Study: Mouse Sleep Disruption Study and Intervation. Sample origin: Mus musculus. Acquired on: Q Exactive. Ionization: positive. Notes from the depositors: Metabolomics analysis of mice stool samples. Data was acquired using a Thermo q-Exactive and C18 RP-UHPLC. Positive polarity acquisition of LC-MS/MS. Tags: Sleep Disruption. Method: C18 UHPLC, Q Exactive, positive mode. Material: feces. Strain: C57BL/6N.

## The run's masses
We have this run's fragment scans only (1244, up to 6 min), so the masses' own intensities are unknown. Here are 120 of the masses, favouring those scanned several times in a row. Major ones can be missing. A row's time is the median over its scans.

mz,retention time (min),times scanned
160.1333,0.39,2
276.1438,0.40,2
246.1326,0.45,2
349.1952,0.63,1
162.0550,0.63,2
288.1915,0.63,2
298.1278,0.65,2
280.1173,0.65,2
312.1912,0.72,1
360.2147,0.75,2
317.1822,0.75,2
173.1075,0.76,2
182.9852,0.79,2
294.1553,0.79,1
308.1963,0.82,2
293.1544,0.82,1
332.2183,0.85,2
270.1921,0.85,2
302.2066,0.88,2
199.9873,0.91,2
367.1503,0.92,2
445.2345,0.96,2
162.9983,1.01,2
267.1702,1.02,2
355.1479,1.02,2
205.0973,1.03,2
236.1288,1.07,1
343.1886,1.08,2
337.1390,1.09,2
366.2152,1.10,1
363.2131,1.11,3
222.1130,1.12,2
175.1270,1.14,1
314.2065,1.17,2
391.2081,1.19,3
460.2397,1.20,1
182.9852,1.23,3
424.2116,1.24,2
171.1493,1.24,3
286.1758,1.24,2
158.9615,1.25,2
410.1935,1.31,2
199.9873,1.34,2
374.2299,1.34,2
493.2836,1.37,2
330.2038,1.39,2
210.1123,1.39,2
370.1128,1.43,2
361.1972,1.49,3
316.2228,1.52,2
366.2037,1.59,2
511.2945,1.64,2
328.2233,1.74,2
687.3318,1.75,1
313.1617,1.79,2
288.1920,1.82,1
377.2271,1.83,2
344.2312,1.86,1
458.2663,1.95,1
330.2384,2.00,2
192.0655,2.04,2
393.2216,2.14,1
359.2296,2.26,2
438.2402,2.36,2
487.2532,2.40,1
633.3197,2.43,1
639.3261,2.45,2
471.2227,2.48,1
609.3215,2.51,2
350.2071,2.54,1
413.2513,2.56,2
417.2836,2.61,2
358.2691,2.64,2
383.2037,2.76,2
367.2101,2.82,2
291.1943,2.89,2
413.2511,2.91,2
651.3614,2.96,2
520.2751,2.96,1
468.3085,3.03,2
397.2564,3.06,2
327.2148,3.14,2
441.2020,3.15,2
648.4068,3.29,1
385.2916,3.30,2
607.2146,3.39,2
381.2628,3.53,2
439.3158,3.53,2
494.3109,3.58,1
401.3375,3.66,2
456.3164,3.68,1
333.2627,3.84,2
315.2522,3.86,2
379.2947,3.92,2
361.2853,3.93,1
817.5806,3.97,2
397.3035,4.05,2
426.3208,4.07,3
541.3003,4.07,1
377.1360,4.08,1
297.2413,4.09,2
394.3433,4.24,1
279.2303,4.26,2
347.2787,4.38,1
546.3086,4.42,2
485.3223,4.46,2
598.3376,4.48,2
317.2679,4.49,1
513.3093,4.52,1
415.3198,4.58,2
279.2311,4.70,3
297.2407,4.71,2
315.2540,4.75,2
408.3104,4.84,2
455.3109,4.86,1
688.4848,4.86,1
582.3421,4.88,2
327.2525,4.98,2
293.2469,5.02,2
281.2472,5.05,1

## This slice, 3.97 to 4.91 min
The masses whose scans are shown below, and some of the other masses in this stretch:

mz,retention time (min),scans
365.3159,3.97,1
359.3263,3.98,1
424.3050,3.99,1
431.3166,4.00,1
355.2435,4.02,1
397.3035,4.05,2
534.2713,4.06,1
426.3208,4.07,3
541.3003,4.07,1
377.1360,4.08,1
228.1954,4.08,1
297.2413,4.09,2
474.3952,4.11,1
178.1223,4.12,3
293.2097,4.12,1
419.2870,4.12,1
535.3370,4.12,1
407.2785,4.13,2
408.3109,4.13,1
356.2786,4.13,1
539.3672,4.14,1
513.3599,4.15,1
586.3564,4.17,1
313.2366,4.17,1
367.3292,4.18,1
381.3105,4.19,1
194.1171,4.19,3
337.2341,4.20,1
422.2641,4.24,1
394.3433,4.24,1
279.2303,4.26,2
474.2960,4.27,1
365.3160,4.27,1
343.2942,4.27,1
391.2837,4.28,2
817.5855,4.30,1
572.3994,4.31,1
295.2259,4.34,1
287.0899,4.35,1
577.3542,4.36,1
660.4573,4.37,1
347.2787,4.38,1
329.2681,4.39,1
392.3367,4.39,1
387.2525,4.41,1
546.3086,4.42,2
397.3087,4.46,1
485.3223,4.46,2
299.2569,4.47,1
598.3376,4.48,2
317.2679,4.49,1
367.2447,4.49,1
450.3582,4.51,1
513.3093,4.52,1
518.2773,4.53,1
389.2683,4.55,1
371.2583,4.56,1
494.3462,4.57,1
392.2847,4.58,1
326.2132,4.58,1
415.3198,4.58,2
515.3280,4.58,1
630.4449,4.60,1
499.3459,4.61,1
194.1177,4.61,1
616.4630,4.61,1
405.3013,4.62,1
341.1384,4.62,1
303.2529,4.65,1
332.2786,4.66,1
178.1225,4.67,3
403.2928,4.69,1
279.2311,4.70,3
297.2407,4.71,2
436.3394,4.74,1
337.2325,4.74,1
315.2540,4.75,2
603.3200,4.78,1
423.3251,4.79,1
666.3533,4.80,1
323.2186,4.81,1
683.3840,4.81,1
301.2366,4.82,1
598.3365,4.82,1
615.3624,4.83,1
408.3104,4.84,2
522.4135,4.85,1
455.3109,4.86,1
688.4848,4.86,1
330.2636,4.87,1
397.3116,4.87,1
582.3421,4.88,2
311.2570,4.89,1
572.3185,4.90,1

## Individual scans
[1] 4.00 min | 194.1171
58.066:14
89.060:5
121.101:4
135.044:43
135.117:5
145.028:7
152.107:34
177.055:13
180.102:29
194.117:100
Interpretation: Tentative composition C11H16NO2+.
Peaks:
- 194.117 = C11H16NO2+ (precursor)
- 180.102 = C10H14NO2+ loss of CH2
- 152.107 = C9H14NO+ loss of C2H2O
- 135.117 = C10H15+ loss of CHNO2
- 135.044 = C8H7O2+ loss of C3H9N
- 121.101 = C9H13+ loss of C2H3NO2
- 58.066 = C3H8N+

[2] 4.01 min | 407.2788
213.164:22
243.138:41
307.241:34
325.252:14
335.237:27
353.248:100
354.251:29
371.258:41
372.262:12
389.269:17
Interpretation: Putatively 3-alpha-7-beta-12-keto (C24H38O5, [M+H]+): CC(CCC(=O)O)C1CCC2C3C(O)CC4CC(O)CCC4(C)C3CC(=O)C12C.
Peaks:
- 389.269 = C24H37O4+ loss of H2O
- 371.258 = C24H35O3+ loss of 2 H2O
- 353.248 = C24H33O2+ loss of 3 H2O
- 335.237 = C24H31O+
- 325.252 = C23H33O+
- 307.241 = C23H31+
- 213.164 = C16H21+

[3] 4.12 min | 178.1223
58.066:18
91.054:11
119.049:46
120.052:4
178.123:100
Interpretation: Ion formula C11H16NO+; adduct and structure open. Likely class: Benzene and substituted derivatives.
Candidates for C11H16NO [M]+, with the chance of each:
- 0.34 (3-formylphenyl)methyl-trimethylazanium, C[N+](C)(C)Cc1cccc(C=O)c1
- 0.27 (2-formylphenyl)methyl-trimethylazanium, C[N+](C)(C)Cc1ccccc1C=O
- 0.16 trimethyl(phenacyl)azanium, C[N+](C)(C)CC(=O)c1ccccc1
- 0.04 (4-formylphenyl)methyl-trimethylazanium, C[N+](C)(C)Cc1ccc(C=O)cc1
- 0.19 other
Peaks:
- 178.123 = C11H16NO+ (precursor)
- 119.049 = C8H7O+ loss of C3H9N
- 91.054 = C7H7+ loss of C4H9NO
- 58.066 = C3H8N+

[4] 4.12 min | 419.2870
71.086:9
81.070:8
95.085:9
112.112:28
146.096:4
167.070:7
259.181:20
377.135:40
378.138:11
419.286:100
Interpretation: Tentative composition C22H40N2NaO4+. Another ion of the same compound would help confirm this.

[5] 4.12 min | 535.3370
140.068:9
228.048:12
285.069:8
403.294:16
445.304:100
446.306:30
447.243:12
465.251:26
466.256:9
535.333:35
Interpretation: Neutral losses: C5H8O4 to 403.294. Formula: undetermined. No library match.

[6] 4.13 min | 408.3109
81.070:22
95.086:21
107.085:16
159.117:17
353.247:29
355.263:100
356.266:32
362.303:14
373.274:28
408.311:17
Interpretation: C24H42NO4+; most likely C24H38O4 as [M+NH4]+. No structure assigned. Likely class: Steroids and steroid derivatives.
Candidates for C24H38O4 [M+NH4]+, with the chance of each:
- 0.27 Apocholic acid, CC(CCC(=O)O)C1CCC2=C3CCC4CC(O)CCC4(C)C3CC(O)C21C
- 0.16 7alpha-hydroxy-3-oxo-5beta-cholan-24-oate, CC(CCC(=O)O)C1CCC2C3C(O)CC4CC(=O)CCC4(C)C3CCC12C
- 0.57 other
Peaks:
- 408.311 = C24H42NO4+ (precursor)
- 373.274 = C24H37O3+ loss of H2O + NH3
- 362.303 = C23H40NO2+ loss of CH2O2
- 355.263 = C24H35O2+ loss of 2 H2O + NH3
- 159.117 = C12H15+
- 107.085 = C8H11+
- 95.086 = C7H11+
- 81.070 = C6H9+

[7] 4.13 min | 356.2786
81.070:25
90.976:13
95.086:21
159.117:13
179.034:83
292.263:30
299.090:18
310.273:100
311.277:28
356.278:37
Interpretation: C20H38NO4+; most likely C20H37NO4 as [M+H]+. No structure assigned.
Candidates for C20H37NO4 [M+H]+, with the chance of each:
- 0.06 18-(carboxymethylamino)octadec-9-enoic acid, O=C(O)CCCCCCCC=CCCCCCCCCNCC(=O)O
- 0.06 NC(CCCCCCCCC=CCCCCCCCC(=O)O)C(=O)O (in silico)
- 0.88 other
Peaks:
- 356.278 = C20H38NO4+ (precursor)
- 310.273 = C19H36NO2+ loss of CH2O2
- 292.263 = C19H34NO+ loss of CH2O2 + H2O
- 159.117 = C12H15+
- 95.086 = C7H11+
- 81.070 = C6H9+

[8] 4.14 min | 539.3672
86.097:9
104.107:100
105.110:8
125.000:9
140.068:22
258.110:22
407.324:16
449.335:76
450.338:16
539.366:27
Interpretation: Neutral losses: C5H8O4 to 407.324. Small ions: 104.107 C5H14NO+, 86.097 C5H12N+. Commonly read as 104.107 (choline), though other structures fit. Formula: undetermined. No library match.

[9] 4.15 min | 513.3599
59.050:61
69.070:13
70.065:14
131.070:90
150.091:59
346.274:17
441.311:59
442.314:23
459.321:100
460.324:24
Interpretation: Small ions: 70.065 C4H8N+, 69.070 C5H9+, 59.050 C3H7O+. Formula: undetermined. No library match.

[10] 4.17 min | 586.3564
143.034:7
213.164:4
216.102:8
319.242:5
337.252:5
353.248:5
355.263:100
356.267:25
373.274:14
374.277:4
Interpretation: C30H52NO10+; most likely C30H48O10 as [M+NH4]+. No structure assigned. Much of the strong signal is not assigned to this ion.

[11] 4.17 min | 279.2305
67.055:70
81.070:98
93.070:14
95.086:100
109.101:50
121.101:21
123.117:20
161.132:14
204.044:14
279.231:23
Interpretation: Ion formula C18H31O2+; adduct and structure open. Likely class: Fatty Acyls.
Peaks:
- 279.231 = C18H31O2+ (precursor)
- 161.132 = C12H17+
- 123.117 = C9H15+
- 121.101 = C9H13+
- 109.101 = C8H13+
- 95.086 = C7H11+
- 93.070 = C7H9+
- 81.070 = C6H9+
- 67.055 = C5H7+

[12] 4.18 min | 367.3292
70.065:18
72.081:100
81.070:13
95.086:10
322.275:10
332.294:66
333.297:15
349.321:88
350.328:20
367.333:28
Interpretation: Tentatively the lipid FA 18:2;O amide of putrescine (C22H42N2O2, [M+H]+).
Peaks:
- 367.333 = C22H43N2O2+ (precursor)
- 349.321 = C22H41N2O+ loss of H2O
- 332.294 = C22H38NO+ loss of H2O + NH3
- 322.275 = C20H36NO2+ loss of C2H7N
- 95.086 = C7H11+
- 81.070 = C6H9+
- 72.081 = C4H10N+
- 70.065 = C4H8N+

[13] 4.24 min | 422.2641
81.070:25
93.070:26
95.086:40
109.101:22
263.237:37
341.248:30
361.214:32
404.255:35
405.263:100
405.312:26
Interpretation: Neutral losses: H2O to 404.255. Tentative formulas, best first: C22H36N3O5+, score 0.55. The first would be C22H35N3O5 as [M+H]+. Under C22H36N3O5+: fragments: 404.255 C22H34N3O4+, 361.214 C20H29N2O4+, 263.237 C18H31O+, 109.101 C8H13+, 95.086 C7H11+, 93.070 C7H9+, 81.070 C6H9+. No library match.

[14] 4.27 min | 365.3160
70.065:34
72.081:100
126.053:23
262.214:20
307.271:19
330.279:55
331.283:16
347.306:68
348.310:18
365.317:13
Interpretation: Tentatively the lipid FA 18:3;O amide of putrescine (C22H40N2O2, [M+H]+).
Peaks:
- 365.317 = C22H41N2O2+ (precursor)
- 347.306 = C22H39N2O+ loss of H2O
- 330.279 = C22H36NO+ loss of H2O + NH3
- 72.081 = C4H10N+
- 70.065 = C4H8N+

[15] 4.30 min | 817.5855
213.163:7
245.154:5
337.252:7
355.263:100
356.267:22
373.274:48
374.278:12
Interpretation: Ion formula C48H81O10+; adduct and structure open. Likely class: Steroids and steroid derivatives.
Peaks:
- 373.274 = C24H37O3+
- 355.263 = C24H35O2+
- 337.252 = C24H33O+
- 245.154 = C16H21O2+
- 213.163 = C16H21+

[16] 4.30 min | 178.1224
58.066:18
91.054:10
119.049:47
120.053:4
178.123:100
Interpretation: Ion formula C11H16NO+; adduct and structure open. Likely class: Benzene and substituted derivatives.
Candidates for C11H16NO [M]+, with the chance of each:
- 0.34 (3-formylphenyl)methyl-trimethylazanium, C[N+](C)(C)Cc1cccc(C=O)c1
- 0.27 (2-formylphenyl)methyl-trimethylazanium, C[N+](C)(C)Cc1ccccc1C=O
- 0.16 trimethyl(phenacyl)azanium, C[N+](C)(C)CC(=O)c1ccccc1
- 0.04 (4-formylphenyl)methyl-trimethylazanium, C[N+](C)(C)Cc1ccc(C=O)cc1
- 0.19 other
Peaks:
- 178.123 = C11H16NO+ (precursor)
- 119.049 = C8H7O+ loss of C3H9N
- 91.054 = C7H7+ loss of C4H9NO
- 58.066 = C3H8N+

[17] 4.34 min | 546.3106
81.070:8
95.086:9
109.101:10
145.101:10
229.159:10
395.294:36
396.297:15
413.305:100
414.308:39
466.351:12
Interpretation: Tentative composition C27H48NO8S+.

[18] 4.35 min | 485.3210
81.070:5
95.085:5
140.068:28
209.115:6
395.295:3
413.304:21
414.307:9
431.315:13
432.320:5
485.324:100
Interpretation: Small ions: 95.085 C7H11+, 81.070 C6H9+. Formula: undetermined. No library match.

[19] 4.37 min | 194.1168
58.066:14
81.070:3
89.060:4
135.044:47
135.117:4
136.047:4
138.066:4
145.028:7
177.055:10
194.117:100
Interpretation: Ion formula C11H16NO2+; adduct and structure open.
Candidates for C11H16NO2 [M]+, with the chance of each:
- 0.15 (4-carboxyphenyl)methyl-trimethylazanium, C[N+](C)(C)Cc1ccc(C(=O)O)cc1
- 0.85 other
Peaks:
- 194.117 = C11H16NO2+ (precursor)
- 135.117 = C10H15+ loss of CHNO2
- 135.044 = C8H7O2+ loss of C3H9N
- 81.070 = C6H9+
- 58.066 = C3H8N+

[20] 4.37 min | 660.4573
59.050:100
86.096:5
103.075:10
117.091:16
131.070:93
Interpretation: Small ions: 59.050 C3H7O+. Tentative formulas, best first: C37H62N3O7+, score 0.09. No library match.

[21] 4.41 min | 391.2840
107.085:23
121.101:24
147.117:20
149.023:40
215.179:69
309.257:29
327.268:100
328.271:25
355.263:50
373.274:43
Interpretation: Neutral formula C24H38O4 ([M+H]+); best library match 12-Ketolithocholic acid, SMILES CC(CCC(=O)O)C1CCC2C3CCC4CC(O)CCC4(C)C3CC(=O)C12C.
Peaks:
- 373.274 = C24H37O3+ loss of H2O
- 355.263 = C24H35O2+ loss of 2 H2O
- 327.268 = C23H35O+ loss of CH2O2 + H2O
- 309.257 = C23H33+
- 215.179 = C16H23+
- 147.117 = C11H15+
- 121.101 = C9H13+
- 107.085 = C8H11+

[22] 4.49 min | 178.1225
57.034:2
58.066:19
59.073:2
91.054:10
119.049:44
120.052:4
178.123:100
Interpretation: Ion formula C11H16NO+; adduct and structure open. Likely class: Benzene and substituted derivatives.
Candidates for C11H16NO [M]+, with the chance of each:
- 0.34 (3-formylphenyl)methyl-trimethylazanium, C[N+](C)(C)Cc1cccc(C=O)c1
- 0.27 (2-formylphenyl)methyl-trimethylazanium, C[N+](C)(C)Cc1ccccc1C=O
- 0.16 trimethyl(phenacyl)azanium, C[N+](C)(C)CC(=O)c1ccccc1
- 0.04 (4-formylphenyl)methyl-trimethylazanium, C[N+](C)(C)Cc1ccc(C=O)cc1
- 0.19 other
Peaks:
- 178.123 = C11H16NO+ (precursor)
- 119.049 = C8H7O+ loss of C3H9N
- 91.054 = C7H7+ loss of C4H9NO
- 58.066 = C3H8N+
- 57.034 = C3H5O+

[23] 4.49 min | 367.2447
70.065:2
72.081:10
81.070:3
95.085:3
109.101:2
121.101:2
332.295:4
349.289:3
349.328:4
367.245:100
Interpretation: Small ions: 109.101 C8H13+, 95.085 C7H11+, 81.070 C6H9+, 72.081 C4H10N+, 70.065 C4H8N+. Commonly read as 70.065 (proline immonium), though other structures fit. Formula: undetermined. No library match.

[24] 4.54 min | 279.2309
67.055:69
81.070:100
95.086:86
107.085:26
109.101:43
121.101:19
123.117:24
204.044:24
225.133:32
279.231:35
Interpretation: Ion formula C18H31O2+; adduct and structure open. Likely class: Fatty Acyls.
Peaks:
- 279.231 = C18H31O2+ (precursor)
- 123.117 = C9H15+
- 121.101 = C9H13+
- 109.101 = C8H13+
- 107.085 = C8H11+
- 95.086 = C7H11+
- 81.070 = C6H9+
- 67.055 = C5H7+

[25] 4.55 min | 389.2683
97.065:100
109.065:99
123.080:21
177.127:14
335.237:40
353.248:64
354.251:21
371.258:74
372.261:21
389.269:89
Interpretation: [M+H]+ of C24H36O4; a weak lead is 12beta-Hydroxy-3-oxochol-4-en-24-oic Acid, CC(CCC(=O)O)C1CCC2C3CCC4=CC(=O)CCC4(C)C3CC(O)C12C or something close to it. Likely class: Steroids and steroid derivatives.
Candidates for C24H36O4 [M+H]+, with the chance of each:
- 0.34 12beta-Hydroxy-3-oxochol-4-en-24-oic Acid, CC(CCC(=O)O)C1CCC2C3CCC4=CC(=O)CCC4(C)C3CC(O)C12C
- 0.09 7alpha-hydroxy-3-oxochol-4-en-24-oate, CC(CCC(=O)O)C1CCC2C3C(O)CC4=CC(=O)CCC4(C)C3CCC12C
- 0.06 CC(CCC(=O)O)C1CCC2C3CCC4=CC(=O)CCC4(C)C3(O)CCC12C
- 0.06 6beta-Hydroxy-3-oxochol-4-en-24-oic Acid, CC(CCC(=O)O)C1CCC2C3CC(O)C4=CC(=O)CCC4(C)C3CCC12C
- 0.45 other
Peaks:
- 389.269 = C24H37O4+ (precursor)
- 371.258 = C24H35O3+ loss of H2O
- 353.248 = C24H33O2+ loss of 2 H2O
- 335.237 = C24H31O+ loss of 3 H2O
- 177.127 = C12H17O+
- 123.080 = C8H11O+
- 109.065 = C7H9O+
- 97.065 = C6H9O+

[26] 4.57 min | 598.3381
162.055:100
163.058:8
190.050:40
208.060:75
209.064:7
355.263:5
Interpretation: Tentative formulas, best first: C31H52NO8S+, score 0.13. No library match.

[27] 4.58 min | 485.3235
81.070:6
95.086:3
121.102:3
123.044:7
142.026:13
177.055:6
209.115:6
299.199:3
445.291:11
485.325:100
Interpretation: Small ions: 121.102 C9H13+, 95.086 C7H11+, 81.070 C6H9+. Formula: undetermined. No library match.

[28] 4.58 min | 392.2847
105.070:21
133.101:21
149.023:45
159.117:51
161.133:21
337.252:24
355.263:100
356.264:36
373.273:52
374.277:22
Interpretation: Ion formula C24H39O4+; adduct and structure open. The selected precursor is its M+1 isotope peak.

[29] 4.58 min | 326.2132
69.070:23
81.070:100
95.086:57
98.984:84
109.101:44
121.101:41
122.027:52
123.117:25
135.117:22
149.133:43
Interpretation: [M+H]+ of C18H31NO2S; best candidate, uncertain: S-farnesylcysteine, CC(C)=CCCC(C)=CCCC(C)=CCSCC(N)C(=O)O.
Candidates for C18H31NO2S [M+H]+, with the chance of each:
- 0.70 S-farnesylcysteine, CC(C)=CCCC(C)=CCCC(C)=CCSCC(N)C(=O)O
- 0.08 CC(C)=CCCC(C)=CCCC(C)=CCNC(CS)C(=O)O
- 0.22 other
Peaks:
- 149.133 = C11H17+
- 135.117 = C10H15+
- 123.117 = C9H15+
- 122.027 = C3H8NO2S+
- 121.101 = C9H13+
- 109.101 = C8H13+
- 95.086 = C7H11+
- 81.070 = C6H9+
- 69.070 = C5H9+

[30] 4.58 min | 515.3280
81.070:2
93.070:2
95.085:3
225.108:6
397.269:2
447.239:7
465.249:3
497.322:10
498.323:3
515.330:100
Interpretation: Small ions: 95.085 C7H11+, 93.070 C7H9+, 81.070 C6H9+. Formula: undetermined. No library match.

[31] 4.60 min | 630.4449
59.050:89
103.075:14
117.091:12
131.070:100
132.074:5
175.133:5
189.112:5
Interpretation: C30H64NO12+; most likely C30H60O12 as [M+NH4]+. No structure assigned. A better scan would help confirm this.
Candidates for C30H60O12 [M+NH4]+, with the chance of each:
- 0.09 CC(O)COC(C)COC(C)COC(C)COC(C)COC(C)COC(C)COC(C)COC(C)COC(C)C(=O)O (in silico)
- 0.04 CC(O)COC(C)COC(C)COC(C)COC(C)COC(C)COC(C)COC(C)COC(C)COCCC(=O)O
- 0.87 other
Peaks:
- 189.112 = C9H17O4+
- 175.133 = C9H19O3+
- 131.070 = C6H11O3+
- 117.091 = C6H13O2+
- 103.075 = C5H11O2+
- 59.050 = C3H7O+

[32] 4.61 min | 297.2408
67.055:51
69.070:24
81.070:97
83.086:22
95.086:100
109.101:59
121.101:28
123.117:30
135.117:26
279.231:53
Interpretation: Ion formula C18H33O3+; adduct and structure open.
Peaks:
- 279.231 = C18H31O2+ loss of H2O
- 135.117 = C10H15+
- 123.117 = C9H15+
- 121.101 = C9H13+
- 109.101 = C8H13+
- 95.086 = C7H11+
- 83.086 = C6H11+
- 81.070 = C6H9+
- 69.070 = C5H9+
- 67.055 = C5H7+

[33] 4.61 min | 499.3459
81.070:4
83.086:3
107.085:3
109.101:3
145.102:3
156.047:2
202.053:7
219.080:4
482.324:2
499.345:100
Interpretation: Small ions: 145.102 C11H13+, 109.101 C8H13+, 107.085 C8H11+, 83.086 C6H11+, 81.070 C6H9+. Formula: undetermined. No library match.

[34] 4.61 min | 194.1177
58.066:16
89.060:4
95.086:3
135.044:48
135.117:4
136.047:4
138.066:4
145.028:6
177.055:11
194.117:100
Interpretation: Ion formula C11H16NO2+; adduct and structure open.
Candidates for C11H16NO2 [M]+, with the chance of each:
- 0.15 (4-carboxyphenyl)methyl-trimethylazanium, C[N+](C)(C)Cc1ccc(C(=O)O)cc1
- 0.85 other
Peaks:
- 194.117 = C11H16NO2+ (precursor)
- 135.117 = C10H15+ loss of CHNO2
- 135.044 = C8H7O2+ loss of C3H9N
- 95.086 = C7H11+ loss of C4H5NO2
- 58.066 = C3H8N+

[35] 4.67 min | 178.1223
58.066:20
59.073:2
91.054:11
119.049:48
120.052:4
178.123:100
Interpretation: Ion formula C11H16NO+; adduct and structure open. Likely class: Benzene and substituted derivatives.
Candidates for C11H16NO [M]+, with the chance of each:
- 0.34 (3-formylphenyl)methyl-trimethylazanium, C[N+](C)(C)Cc1cccc(C=O)c1
- 0.27 (2-formylphenyl)methyl-trimethylazanium, C[N+](C)(C)Cc1ccccc1C=O
- 0.16 trimethyl(phenacyl)azanium, C[N+](C)(C)CC(=O)c1ccccc1
- 0.04 (4-formylphenyl)methyl-trimethylazanium, C[N+](C)(C)Cc1ccc(C=O)cc1
- 0.19 other
Peaks:
- 178.123 = C11H16NO+ (precursor)
- 119.049 = C8H7O+ loss of C3H9N
- 91.054 = C7H7+ loss of C4H9NO
- 58.066 = C3H8N+

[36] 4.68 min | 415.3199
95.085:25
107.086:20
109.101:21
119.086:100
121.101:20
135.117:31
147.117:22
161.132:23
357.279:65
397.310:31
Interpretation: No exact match. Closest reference: Methyl Deoxycholate, COC(=O)CCC(C)C1CCC2C3CCC4CC(O)CCC4(C)C3CC(O)C12C ([M+H-H2O]+ 389.3050), shifted by +26.0157 (+C2H2). That gives C27H43O3+. The scaffold is a hypothesis.
Peaks:
- 397.310 = C27H41O2+ loss of H2O
- 357.279 = C24H37O2+ loss of C3H6O
- 161.132 = C12H17+
- 147.117 = C11H15+
- 135.117 = C10H15+
- 121.101 = C9H13+
- 119.086 = C9H11+
- 109.101 = C8H13+
- 107.086 = C8H11+
- 95.085 = C7H11+

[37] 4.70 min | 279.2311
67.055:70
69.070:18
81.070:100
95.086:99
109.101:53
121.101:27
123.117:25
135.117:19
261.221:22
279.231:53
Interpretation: Ion formula C18H31O2+; adduct and structure open. Possibly formed in the source.
Peaks:
- 279.231 = C18H31O2+ (precursor)
- 261.221 = C18H29O+ loss of H2O
- 135.117 = C10H15+
- 123.117 = C9H15+
- 121.101 = C9H13+
- 109.101 = C8H13+
- 95.086 = C7H11+
- 81.070 = C6H9+
- 69.070 = C5H9+
- 67.055 = C5H7+

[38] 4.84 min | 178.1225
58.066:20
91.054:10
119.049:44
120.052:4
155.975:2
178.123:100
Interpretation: Ion formula C11H16NO+; adduct and structure open. Likely class: Benzene and substituted derivatives.
Candidates for C11H16NO [M]+, with the chance of each:
- 0.34 (3-formylphenyl)methyl-trimethylazanium, C[N+](C)(C)Cc1cccc(C=O)c1
- 0.27 (2-formylphenyl)methyl-trimethylazanium, C[N+](C)(C)Cc1ccccc1C=O
- 0.16 trimethyl(phenacyl)azanium, C[N+](C)(C)CC(=O)c1ccccc1
- 0.04 (4-formylphenyl)methyl-trimethylazanium, C[N+](C)(C)Cc1ccc(C=O)cc1
- 0.19 other
Peaks:
- 178.123 = C11H16NO+ (precursor)
- 119.049 = C8H7O+ loss of C3H9N
- 91.054 = C7H7+ loss of C4H9NO
- 58.066 = C3H8N+

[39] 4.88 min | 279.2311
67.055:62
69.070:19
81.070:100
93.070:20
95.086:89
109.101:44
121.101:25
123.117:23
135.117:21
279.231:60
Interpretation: Ion formula C18H31O2+; adduct and structure open. Likely class: Fatty Acyls.
Peaks:
- 279.231 = C18H31O2+ (precursor)
- 135.117 = C10H15+
- 123.117 = C9H15+
- 121.101 = C9H13+
- 109.101 = C8H13+
- 95.086 = C7H11+
- 93.070 = C7H9+
- 81.070 = C6H9+
- 69.070 = C5H9+
- 67.055 = C5H7+

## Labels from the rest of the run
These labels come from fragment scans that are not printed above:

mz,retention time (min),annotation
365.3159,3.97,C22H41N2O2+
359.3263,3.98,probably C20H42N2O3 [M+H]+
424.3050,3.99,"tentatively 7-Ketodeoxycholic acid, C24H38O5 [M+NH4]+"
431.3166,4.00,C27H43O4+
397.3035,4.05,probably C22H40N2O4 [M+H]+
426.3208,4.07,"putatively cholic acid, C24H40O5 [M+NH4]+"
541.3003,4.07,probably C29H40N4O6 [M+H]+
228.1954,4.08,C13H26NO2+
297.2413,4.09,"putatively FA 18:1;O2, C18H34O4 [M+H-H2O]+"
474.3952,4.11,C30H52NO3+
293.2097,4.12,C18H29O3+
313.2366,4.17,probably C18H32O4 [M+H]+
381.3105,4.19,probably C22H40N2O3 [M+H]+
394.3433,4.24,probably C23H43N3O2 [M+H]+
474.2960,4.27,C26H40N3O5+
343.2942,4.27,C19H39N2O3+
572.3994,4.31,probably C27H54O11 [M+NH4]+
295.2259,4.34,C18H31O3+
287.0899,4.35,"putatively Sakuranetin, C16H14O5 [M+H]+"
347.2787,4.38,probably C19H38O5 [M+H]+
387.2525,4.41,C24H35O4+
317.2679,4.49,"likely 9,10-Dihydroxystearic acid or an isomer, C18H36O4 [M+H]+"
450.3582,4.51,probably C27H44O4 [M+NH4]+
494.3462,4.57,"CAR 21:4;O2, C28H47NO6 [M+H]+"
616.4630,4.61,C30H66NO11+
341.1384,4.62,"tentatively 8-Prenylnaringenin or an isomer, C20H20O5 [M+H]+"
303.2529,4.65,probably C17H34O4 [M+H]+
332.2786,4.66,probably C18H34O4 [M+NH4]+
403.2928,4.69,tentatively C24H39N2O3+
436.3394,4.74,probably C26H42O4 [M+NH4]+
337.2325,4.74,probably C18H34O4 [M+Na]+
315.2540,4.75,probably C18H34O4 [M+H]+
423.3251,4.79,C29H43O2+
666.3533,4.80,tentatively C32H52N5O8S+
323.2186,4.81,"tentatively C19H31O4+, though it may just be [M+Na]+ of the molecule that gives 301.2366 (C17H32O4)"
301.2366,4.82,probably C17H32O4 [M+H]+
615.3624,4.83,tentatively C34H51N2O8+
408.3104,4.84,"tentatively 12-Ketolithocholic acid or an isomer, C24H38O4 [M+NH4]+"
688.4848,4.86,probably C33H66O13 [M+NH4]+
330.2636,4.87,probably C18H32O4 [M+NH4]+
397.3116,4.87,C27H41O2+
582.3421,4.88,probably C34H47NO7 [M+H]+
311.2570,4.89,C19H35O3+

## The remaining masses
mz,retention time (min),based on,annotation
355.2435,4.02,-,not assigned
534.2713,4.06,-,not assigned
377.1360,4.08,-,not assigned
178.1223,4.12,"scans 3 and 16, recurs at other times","C11H16NO+ (perhaps background, or a peak's tail)"
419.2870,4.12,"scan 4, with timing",probably [M+Na]+ of the molecule that gives 397.3035 (C22H40N2O4)
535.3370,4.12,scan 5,not assigned
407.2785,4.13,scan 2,"putatively 3-alpha-7-beta-12-keto, C24H38O5 [M+H]+"
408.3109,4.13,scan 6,probably C24H38O4 [M+NH4]+
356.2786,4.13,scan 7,probably C20H37NO4 [M+H]+
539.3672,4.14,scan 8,not assigned
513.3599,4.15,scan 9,not assigned
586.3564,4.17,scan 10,probably C30H48O10 [M+NH4]+ (the spectrum may be mixed)
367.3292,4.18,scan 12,"tentatively FA 18:2;O amide of putrescine, C22H42N2O2 [M+H]+"
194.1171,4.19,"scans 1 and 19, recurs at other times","tentatively C11H16NO2+ (perhaps background, or a peak's tail)"
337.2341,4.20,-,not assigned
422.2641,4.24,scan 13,not assigned
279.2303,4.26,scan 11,C18H31O2+
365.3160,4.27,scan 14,"tentatively FA 18:3;O amide of putrescine, C22H40N2O2 [M+H]+"
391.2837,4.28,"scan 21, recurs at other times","putatively 12-Ketolithocholic acid, C24H38O4 [M+H]+ (perhaps background, or a peak's tail)"
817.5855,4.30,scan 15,C48H81O10+
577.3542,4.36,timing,probably [M+Na]+ of the molecule that gives 572.3994 (C27H54O11)
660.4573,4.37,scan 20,not assigned
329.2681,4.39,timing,probably [M+H-H2O]+ of the molecule that gives 347.2787 (C19H38O5)
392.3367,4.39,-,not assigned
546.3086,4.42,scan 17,tentatively C27H48NO8S+
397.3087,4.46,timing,probably [M+H-2H2O]+ of the molecule that gives 450.3582 (C27H44O4)
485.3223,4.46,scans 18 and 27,not assigned
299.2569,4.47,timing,"probably [M+H-H2O]+ of the molecule that gives 317.2679 (likely 9,10-Dihydroxystearic acid or an isomer)"
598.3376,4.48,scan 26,not assigned
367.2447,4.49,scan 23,not assigned
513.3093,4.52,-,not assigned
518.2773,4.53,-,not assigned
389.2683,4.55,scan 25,"tentatively 12beta-Hydroxy-3-oxochol-4-en-24-oic Acid or an isomer, C24H36O4 [M+H]+"
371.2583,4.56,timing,probably [M+H-H2O]+ of the molecule that gives 389.2683 (tentatively 12beta-Hydroxy-3-oxochol-4-en-24-oic Acid or an isomer)
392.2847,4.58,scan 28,perhaps an isotope peak of C24H39O4+
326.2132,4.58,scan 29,"tentatively S-farnesylcysteine, C18H31NO2S [M+H]+"
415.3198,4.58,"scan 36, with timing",probably [M+H-H2O]+ of the molecule that gives 450.3582 (C27H44O4)
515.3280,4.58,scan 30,not assigned
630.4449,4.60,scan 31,probably C30H60O12 [M+NH4]+
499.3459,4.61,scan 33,not assigned
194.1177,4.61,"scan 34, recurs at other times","C11H16NO2+ (perhaps background, or a peak's tail)"
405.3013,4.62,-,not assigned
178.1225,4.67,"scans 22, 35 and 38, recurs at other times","C11H16NO+ (perhaps background, or a peak's tail)"
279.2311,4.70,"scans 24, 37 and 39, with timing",probably [M+H-2H2O]+ of the molecule that gives 315.2540 (C18H34O4)
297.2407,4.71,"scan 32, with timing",probably [M+H-H2O]+ of the molecule that gives 332.2786 (C18H34O4)
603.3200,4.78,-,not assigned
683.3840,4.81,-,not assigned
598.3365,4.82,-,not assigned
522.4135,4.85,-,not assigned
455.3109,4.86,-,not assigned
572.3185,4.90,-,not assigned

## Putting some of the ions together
- At 4.05 min, 2 masses probably come from one molecule, C22H40N2O4: 397.3035 [M+H]+ and 419.2870 [M+Na]+.
- At 4.31 min, 2 masses probably come from one molecule, C27H54O11: 572.3994 [M+NH4]+ and 577.3542 [M+Na]+.
- At 4.38 min, 2 masses probably come from one molecule, C19H38O5: 347.2787 [M+H]+ and 329.2681 [M+H-H2O]+.
- At 4.49 min, 2 masses probably come from one molecule, likely 9,10-Dihydroxystearic acid or an isomer (C18H36O4): 317.2679 [M+H]+ and 299.2569 [M+H-H2O]+.
- At 4.51 min, 3 masses probably come from one molecule, C27H44O4: 450.3582 [M+NH4]+, 415.3198 [M+H-H2O]+ and 397.3087 [M+H-2H2O]+.
- At 4.55 min, 2 masses probably come from one molecule, tentatively 12beta-Hydroxy-3-oxochol-4-en-24-oic Acid or an isomer (C24H36O4): 389.2683 [M+H]+ and 371.2583 [M+H-H2O]+.
- At 4.66 min, 2 masses probably come from one molecule, C18H34O4: 332.2786 [M+NH4]+ and 297.2407 [M+H-H2O]+.
- At 4.75 min, 2 masses probably come from one molecule, C18H34O4: 315.2540 [M+H]+ and 279.2311 [M+H-2H2O]+.